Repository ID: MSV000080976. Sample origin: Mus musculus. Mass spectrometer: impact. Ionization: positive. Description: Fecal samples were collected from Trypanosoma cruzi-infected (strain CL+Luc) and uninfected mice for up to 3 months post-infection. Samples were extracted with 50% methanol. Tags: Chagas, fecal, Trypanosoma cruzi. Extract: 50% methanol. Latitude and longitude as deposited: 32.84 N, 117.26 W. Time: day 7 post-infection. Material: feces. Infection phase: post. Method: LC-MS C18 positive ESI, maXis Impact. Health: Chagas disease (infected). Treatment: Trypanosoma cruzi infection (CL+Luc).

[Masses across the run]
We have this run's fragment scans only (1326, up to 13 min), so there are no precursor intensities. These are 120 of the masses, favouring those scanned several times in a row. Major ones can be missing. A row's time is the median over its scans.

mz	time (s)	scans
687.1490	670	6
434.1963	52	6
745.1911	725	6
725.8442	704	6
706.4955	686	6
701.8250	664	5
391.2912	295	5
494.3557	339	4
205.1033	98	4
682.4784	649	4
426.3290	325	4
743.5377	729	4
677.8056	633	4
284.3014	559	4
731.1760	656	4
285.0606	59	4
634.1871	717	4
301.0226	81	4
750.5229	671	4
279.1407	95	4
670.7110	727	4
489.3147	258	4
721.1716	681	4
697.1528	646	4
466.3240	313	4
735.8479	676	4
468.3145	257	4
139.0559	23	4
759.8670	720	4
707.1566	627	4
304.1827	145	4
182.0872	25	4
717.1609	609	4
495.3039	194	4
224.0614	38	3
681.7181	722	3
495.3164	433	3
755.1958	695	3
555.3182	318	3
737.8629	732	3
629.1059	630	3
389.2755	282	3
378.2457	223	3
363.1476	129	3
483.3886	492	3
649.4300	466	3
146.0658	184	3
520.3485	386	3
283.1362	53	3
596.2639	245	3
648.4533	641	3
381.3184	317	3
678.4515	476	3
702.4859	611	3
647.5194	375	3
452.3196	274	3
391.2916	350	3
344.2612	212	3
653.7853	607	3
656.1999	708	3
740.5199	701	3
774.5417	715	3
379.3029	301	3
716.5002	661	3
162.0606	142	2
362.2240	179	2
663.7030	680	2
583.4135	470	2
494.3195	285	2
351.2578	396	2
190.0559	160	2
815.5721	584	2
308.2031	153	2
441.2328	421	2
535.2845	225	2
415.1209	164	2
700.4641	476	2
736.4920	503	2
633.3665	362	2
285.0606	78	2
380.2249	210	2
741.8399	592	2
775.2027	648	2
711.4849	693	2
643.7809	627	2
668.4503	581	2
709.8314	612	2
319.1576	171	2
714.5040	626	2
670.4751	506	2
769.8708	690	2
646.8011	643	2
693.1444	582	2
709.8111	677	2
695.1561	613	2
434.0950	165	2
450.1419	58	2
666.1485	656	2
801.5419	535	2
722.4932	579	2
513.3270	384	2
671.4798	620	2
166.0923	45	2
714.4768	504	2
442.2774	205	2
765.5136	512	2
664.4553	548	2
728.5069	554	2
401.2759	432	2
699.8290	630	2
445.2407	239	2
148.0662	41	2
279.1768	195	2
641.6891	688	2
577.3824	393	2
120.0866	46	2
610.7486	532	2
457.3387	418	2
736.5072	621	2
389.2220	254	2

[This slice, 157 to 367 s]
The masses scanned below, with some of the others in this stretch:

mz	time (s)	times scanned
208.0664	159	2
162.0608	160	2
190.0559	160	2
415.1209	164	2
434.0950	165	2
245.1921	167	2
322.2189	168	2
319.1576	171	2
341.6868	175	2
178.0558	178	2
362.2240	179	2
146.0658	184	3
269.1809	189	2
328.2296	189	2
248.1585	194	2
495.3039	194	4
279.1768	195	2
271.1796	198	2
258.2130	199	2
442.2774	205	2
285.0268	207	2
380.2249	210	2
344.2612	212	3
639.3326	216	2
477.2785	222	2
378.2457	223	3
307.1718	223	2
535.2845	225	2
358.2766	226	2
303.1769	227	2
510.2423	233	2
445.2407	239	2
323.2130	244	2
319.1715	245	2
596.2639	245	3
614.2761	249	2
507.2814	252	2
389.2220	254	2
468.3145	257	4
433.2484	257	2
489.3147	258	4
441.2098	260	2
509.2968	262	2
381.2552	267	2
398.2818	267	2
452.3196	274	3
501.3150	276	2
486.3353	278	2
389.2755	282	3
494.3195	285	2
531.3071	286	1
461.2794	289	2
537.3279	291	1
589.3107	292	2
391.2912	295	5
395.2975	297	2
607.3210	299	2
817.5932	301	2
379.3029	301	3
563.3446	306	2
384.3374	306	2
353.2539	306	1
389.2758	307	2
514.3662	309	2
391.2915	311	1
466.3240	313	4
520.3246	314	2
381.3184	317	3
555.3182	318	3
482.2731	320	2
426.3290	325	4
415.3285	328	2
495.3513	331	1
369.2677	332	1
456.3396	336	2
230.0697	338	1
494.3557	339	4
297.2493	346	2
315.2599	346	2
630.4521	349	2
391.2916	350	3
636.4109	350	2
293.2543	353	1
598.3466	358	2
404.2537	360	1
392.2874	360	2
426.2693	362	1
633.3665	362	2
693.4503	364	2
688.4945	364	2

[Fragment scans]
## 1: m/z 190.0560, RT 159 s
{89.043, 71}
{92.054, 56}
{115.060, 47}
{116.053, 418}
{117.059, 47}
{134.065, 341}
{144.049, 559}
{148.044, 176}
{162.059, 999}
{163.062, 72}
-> Likely formula C7H11NO3S ([M+H]+, ion C7H12NO3S+). Class: Carboxylic acids and derivatives.
Fragment ions:
162.059 C6H12NO2S+ (CO lost)
148.044 C5H10NO2S+ (C2H2O lost)
144.049 C6H10NOS+ (CH2O2 lost)
134.065 C5H12NOS+ (C2O2 lost)
116.053 C5H10NS+ (C2H2O3 lost)
92.054 C3H10NS+ (C4H2O3 lost)
89.043 C4H9S+ (C3H3NO3 lost)
Possible structures for C7H11NO3S [M+H]+ (probability):
CC(NC1CCSC1=O)C(=O)O, p=13%
none of these, p=87%

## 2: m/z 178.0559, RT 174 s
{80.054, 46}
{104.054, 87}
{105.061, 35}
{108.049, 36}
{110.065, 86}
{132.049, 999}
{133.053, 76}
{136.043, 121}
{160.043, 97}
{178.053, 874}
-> Likely formula C6H11NO3S ([M+H]+, ion C6H12NO3S+). Class: Carboxylic acids and derivatives.
Fragment ions:
178.053 C6H12NO3S+ precursor
160.043 C6H10NO2S+ (H2O lost)
136.043 C4H10NO2S+ (C2H2O lost)
132.049 C5H10NOS+ (CH2O2 lost)
104.054 C4H10NS+ (C2H2O3 lost)
Possible structures for C6H11NO3S [M+H]+ (probability):
N-formyl-l-methionine, CSCCC(NC=O)C(=O)O, p=17%
none of these, p=83%

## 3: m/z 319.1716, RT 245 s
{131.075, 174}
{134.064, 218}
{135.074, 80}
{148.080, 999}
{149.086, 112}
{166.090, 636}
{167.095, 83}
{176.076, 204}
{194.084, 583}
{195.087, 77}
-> Formula candidates: C14H27N2O4S+, score 0.39.

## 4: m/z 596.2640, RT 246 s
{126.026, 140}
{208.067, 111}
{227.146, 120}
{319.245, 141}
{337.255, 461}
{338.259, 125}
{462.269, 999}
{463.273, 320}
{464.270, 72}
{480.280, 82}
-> Tentatively 3-Sulfocholyltaurine, CC(CCC(=O)NCCS(=O)(=O)O)C1CCC2C3C(O)CC4CC(OS(=O)(=O)O)CCC4(C)C3CC(O)C12C or a related isomer (C26H45NO10S2, [M+H]+). Class: Steroids and steroid derivatives.
Possible structures for C26H45NO10S2 [M+H]+ (probability):
3-Sulfocholyltaurine, CC(CCC(=O)NCCS(=O)(=O)O)C1CCC2C3C(O)CC4CC(OS(=O)(=O)O)CCC4(C)C3CC(O)C12C, p=40%
CC(CCC(=O)NCCS(=O)(=O)O)C1CCC2C3C(OS(=O)(=O)O)CC4CC(O)CCC4(C)C3CC(O)C12C, p=13%
CC(CCC(=O)NCCS(=O)(=O)O)C1CCC2C3C(OS(=O)(=O)O)C(O)C4CC(O)CCC4(C)C3CCC12C, p=6%
none of these, p=41%

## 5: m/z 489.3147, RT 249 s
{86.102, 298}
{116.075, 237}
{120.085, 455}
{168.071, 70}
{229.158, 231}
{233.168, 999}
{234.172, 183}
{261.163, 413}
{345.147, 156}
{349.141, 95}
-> Likely formula C26H40N4O5 ([M+H]+, ion C26H41N4O5+). Class: Polypeptides.
Fragment ions:
345.147 C18H21N2O5+ (C8H20N2 lost)
261.163 C15H21N2O2+
233.168 C14H21N2O+

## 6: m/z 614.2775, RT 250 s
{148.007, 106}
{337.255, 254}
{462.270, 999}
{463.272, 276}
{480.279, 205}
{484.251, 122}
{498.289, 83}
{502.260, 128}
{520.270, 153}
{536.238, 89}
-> Formula candidates: C29H45NO11P+, score 0.16.

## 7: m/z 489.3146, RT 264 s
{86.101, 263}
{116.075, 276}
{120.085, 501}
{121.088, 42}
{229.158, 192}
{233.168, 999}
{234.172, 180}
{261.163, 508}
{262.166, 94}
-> Best ion formula, uncertain: C26H41N4O5+. Class: Polypeptides. A better scan would help confirm this.
Fragment ions:
233.168 C14H21N2O+

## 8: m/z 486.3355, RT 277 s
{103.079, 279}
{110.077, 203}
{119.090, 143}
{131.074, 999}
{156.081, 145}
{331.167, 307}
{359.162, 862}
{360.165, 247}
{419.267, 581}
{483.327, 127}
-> Not annotated.

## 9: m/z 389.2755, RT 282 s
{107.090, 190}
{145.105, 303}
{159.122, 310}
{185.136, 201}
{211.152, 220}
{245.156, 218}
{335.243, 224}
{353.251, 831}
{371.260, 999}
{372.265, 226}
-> Mass differences fit 3 H2O to 335.243.

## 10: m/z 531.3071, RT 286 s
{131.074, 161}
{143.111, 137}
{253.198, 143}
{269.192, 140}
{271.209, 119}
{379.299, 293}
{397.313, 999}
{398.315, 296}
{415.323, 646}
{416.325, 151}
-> Best ion formula, uncertain: C27H48O8P+. A better scan would help confirm this.

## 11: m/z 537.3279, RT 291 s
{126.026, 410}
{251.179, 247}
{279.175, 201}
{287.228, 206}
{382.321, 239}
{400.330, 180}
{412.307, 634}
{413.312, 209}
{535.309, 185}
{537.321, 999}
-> Best ion formula, uncertain: C25H49N2O8S+. A better scan would help confirm this.
Fragment ions:
537.321 C25H49N2O8S+ precursor
412.307 C23H42NO5+ (C2H7NO3S lost)
400.330 C23H46NO2S+ (C2H3NO6 lost)
Possible structures for C25H48N2O8S [M+H]+ (probability):
C[N+](C)(C)CC(CC(=O)[O-])OC(=O)CCCCCCCCCCCCCCC(=O)NCCS(=O)(=O)O (in silico), p=14%
none of these, p=86%

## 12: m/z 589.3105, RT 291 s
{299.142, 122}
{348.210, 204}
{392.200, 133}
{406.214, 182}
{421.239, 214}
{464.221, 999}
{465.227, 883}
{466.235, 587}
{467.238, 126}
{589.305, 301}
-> Likely formula C33H40N4O6 ([M+H]+, ion C33H41N4O6+). Class: Tetrapyrroles and derivatives.
Fragment ions:
589.305 C33H41N4O6+ precursor
466.235 C26H32N3O5+ (C7H9NO lost)
465.227 C28H33O6+ (C5H8N4 lost)
406.214 C24H28N3O3+ (C9H13NO3 lost)
348.210 C22H26N3O+
Possible structures for C33H40N4O6 [M+H]+ (probability):
CC=C1C(=CC2=NC(=Cc3[nH]c(CC4NC(=O)C(CC)=C4C)c(C)c3CCC(=O)O)C(CCC(=O)O)=C2C)NC(=O)C1C (in silico), p=13%
none of these, p=87%

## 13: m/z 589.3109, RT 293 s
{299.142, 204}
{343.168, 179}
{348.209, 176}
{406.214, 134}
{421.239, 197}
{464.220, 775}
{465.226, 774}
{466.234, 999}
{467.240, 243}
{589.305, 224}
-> Likely formula C33H40N4O6 ([M+H]+, ion C33H41N4O6+). Class: Tetrapyrroles and derivatives.
Fragment ions:
589.305 C33H41N4O6+ precursor
466.234 C26H32N3O5+ (C7H9NO lost)
465.226 C28H33O6+ (C5H8N4 lost)
406.214 C24H28N3O3+ (C9H13NO3 lost)
348.209 C22H26N3O+
343.168 C19H23N2O4+
299.142 C17H19N2O3+
Possible structures for C33H40N4O6 [M+H]+ (probability):
CC=C1C(=CC2=NC(=Cc3[nH]c(CC4NC(=O)C(CC)=C4C)c(C)c3CCC(=O)O)C(CCC(=O)O)=C2C)NC(=O)C1C (in silico), p=13%
none of these, p=87%

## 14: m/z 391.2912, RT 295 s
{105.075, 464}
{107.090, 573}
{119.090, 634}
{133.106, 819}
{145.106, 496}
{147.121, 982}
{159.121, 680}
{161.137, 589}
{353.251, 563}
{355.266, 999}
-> Formula candidates: C21H43O4S+, score 0.25.

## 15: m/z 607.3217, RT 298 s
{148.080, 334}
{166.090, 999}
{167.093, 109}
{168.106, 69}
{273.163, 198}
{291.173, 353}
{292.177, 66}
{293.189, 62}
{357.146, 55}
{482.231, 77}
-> Likely formula C33H42N4O7 ([M+H]+, ion C33H43N4O7+). Much of the strong signal is not assigned to this ion.

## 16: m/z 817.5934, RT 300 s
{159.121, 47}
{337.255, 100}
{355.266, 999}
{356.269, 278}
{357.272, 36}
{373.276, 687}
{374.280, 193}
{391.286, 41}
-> Best ion formula, uncertain: C48H81O10+. A better scan would help confirm this.
Fragment ions:
391.286 C24H39O4+
373.276 C24H37O3+
355.266 C24H35O2+
337.255 C24H33O+

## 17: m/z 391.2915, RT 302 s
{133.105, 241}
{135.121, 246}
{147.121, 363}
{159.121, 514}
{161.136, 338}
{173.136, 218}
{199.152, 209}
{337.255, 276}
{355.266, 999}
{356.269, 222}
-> Formula candidates: C21H43O4S+, score 0.13.

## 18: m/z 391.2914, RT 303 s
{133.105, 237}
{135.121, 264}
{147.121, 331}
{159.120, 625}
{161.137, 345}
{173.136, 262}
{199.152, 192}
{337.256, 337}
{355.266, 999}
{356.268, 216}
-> Formula candidates: C21H43O4S+, score 0.15.

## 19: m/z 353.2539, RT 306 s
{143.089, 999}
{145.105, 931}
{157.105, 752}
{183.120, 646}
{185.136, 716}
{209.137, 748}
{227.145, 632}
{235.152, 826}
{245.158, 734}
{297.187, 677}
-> Formula candidates: C21H37O2S+, score 0.74. Assuming C21H37O2S+: fragments: 297.187 C17H29O2S+, 245.158 C13H25O2S+, 235.152 C15H23S+, 209.137 C13H21S+, 185.136 C11H21S+, 183.120 C11H19S+, 157.105 C9H17S+, 145.105 C8H17S+, 143.089 C8H15S+.

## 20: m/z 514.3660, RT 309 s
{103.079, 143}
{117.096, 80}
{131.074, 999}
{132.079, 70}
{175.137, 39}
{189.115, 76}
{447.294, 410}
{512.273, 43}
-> Best ion formula, uncertain: C24H52NO10+. A better scan would help confirm this.
Fragment ions:
447.294 C23H43O8+
189.115 C9H17O4+

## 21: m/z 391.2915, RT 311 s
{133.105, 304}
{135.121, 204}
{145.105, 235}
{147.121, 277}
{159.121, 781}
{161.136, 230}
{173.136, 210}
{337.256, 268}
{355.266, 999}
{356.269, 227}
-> Formula candidates: C21H43O4S+, score 0.13.

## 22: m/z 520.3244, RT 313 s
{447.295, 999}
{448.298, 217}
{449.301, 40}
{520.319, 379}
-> Best ion formula, uncertain: C24H48NaO10+. What was isolated is the M+1 isotope of that ion.

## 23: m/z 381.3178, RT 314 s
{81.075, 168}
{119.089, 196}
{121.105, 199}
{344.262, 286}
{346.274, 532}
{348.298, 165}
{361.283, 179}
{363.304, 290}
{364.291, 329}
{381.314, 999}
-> Mass differences fit NH3 to 364.291.

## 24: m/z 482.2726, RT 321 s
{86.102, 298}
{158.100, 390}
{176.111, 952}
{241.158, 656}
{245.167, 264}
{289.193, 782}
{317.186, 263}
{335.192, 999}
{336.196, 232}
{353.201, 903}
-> Unassigned.

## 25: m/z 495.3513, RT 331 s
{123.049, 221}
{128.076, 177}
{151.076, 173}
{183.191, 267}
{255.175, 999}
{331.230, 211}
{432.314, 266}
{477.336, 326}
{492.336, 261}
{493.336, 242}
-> Unassigned.

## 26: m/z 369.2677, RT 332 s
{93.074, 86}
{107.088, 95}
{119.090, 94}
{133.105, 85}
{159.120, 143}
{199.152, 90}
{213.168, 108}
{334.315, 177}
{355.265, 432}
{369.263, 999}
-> Best ion formula, uncertain: C21H37O5+. This ion alone may not settle the call.

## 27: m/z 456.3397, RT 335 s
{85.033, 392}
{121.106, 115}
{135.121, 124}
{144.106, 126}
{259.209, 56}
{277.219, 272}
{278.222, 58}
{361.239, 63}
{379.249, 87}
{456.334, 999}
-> Best ion formula, uncertain: C25H46NO6+.

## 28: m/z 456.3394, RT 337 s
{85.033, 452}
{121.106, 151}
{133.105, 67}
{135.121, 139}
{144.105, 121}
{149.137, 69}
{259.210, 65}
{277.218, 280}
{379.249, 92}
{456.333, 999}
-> Best ion formula, uncertain: C25H46NO6+.

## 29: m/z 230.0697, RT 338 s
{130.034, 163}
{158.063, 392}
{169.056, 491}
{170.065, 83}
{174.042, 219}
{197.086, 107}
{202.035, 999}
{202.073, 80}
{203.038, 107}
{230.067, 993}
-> Formula candidates: C10H16NOS2+, score 0.16.

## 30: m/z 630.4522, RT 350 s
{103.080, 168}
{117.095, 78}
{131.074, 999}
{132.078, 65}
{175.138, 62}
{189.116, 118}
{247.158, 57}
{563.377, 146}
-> Ion formula C30H64NO12+; adduct and structure open.

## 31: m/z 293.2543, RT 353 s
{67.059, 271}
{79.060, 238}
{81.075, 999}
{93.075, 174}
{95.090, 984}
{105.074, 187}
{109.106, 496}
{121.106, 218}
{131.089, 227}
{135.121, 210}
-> No annotation.

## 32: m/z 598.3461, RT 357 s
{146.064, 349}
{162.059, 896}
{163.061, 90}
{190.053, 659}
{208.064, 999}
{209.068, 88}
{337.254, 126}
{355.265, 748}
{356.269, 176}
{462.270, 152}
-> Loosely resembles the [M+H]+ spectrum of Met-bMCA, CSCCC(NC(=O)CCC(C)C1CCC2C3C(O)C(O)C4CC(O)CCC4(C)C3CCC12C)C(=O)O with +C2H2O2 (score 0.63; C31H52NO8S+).

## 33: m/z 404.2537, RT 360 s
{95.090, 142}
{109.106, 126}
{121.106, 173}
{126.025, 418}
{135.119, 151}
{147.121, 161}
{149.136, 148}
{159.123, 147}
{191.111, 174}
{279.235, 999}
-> No annotation.

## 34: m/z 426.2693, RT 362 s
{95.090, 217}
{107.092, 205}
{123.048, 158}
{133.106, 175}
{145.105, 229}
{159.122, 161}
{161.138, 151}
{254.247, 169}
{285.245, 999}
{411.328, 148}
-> Best ion formula, uncertain: C26H36NO4+. A better scan would help confirm this. Much of the strong signal is not assigned to this ion.

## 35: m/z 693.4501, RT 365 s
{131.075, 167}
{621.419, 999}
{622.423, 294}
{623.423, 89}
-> Likely formula C33H66O13 ([M+Na]+, ion C33H66NaO13+). This ion alone may not settle the call.
Fragment ions:
621.419 C30H62NaO11+ (C3H4O2 lost)

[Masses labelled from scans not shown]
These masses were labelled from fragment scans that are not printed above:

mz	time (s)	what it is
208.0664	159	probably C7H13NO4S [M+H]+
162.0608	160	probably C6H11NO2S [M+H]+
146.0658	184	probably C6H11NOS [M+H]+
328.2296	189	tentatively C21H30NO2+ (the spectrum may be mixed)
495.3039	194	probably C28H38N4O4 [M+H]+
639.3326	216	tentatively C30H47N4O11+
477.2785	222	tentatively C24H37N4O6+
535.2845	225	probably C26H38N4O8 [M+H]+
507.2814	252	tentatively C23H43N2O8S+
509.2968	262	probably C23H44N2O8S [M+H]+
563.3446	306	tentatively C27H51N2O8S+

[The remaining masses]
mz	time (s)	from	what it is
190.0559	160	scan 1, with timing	probably [M+H-H2O]+ of the molecule that gives 208.0664 (C7H13NO4S)
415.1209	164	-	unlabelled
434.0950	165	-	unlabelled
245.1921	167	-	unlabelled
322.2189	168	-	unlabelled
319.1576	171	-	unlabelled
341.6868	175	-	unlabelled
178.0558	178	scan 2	probably C6H11NO3S [M+H]+
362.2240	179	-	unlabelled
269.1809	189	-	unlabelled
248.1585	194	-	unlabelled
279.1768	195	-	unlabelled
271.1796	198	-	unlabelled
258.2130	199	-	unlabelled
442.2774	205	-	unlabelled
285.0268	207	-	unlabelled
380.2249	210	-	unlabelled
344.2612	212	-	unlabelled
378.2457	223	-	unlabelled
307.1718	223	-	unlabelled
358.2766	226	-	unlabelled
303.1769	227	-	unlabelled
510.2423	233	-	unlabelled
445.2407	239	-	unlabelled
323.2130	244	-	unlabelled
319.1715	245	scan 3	unlabelled
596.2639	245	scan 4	tentatively 3-Sulfocholyltaurine or an isomer, C26H45NO10S2 [M+H]+
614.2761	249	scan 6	unlabelled
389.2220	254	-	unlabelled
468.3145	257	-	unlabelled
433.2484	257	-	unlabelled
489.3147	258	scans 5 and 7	probably C26H40N4O5 [M+H]+
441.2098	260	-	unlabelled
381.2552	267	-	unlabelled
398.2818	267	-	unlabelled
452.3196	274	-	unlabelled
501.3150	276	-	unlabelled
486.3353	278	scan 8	unlabelled
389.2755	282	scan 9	unlabelled
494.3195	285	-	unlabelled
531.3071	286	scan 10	tentatively C27H48O8P+
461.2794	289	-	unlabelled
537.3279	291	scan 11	tentatively C25H49N2O8S+
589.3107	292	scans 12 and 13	probably C33H40N4O6 [M+H]+
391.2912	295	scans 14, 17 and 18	unlabelled
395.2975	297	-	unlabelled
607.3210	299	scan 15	probably C33H42N4O7 [M+H]+ (the spectrum may be mixed)
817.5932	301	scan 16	tentatively C48H81O10+
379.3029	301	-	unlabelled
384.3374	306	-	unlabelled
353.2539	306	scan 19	unlabelled
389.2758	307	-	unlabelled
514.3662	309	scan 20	tentatively C24H52NO10+
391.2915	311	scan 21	unlabelled
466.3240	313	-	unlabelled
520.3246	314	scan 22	perhaps an isotope peak of C24H48NaO10+
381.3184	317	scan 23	unlabelled
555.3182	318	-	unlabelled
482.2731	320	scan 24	unlabelled
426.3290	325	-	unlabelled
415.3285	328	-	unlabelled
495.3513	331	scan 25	unlabelled
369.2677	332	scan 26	tentatively C21H37O5+
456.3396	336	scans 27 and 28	tentatively C25H46NO6+
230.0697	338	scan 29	unlabelled
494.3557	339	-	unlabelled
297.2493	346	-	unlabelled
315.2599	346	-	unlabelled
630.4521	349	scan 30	C30H64NO12+
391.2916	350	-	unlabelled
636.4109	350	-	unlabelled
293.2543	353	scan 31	unlabelled
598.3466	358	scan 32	unlabelled
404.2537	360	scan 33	unlabelled
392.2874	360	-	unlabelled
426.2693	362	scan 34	tentatively C26H36NO4+ (the spectrum may be mixed)
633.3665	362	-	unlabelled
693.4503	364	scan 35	probably C33H66O13 [M+Na]+
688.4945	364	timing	probably [M+NH4]+ of the molecule that gives 693.4503 (C33H66O13)

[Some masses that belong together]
- At 159 s, 2 masses probably come from one molecule, C7H13NO4S: 208.0664 [M+H]+ and 190.0559 [M+H-H2O]+.
- At 364 s, 2 masses probably come from one molecule, C33H66O13: 693.4503 [M+Na]+ and 688.4945 [M+NH4]+.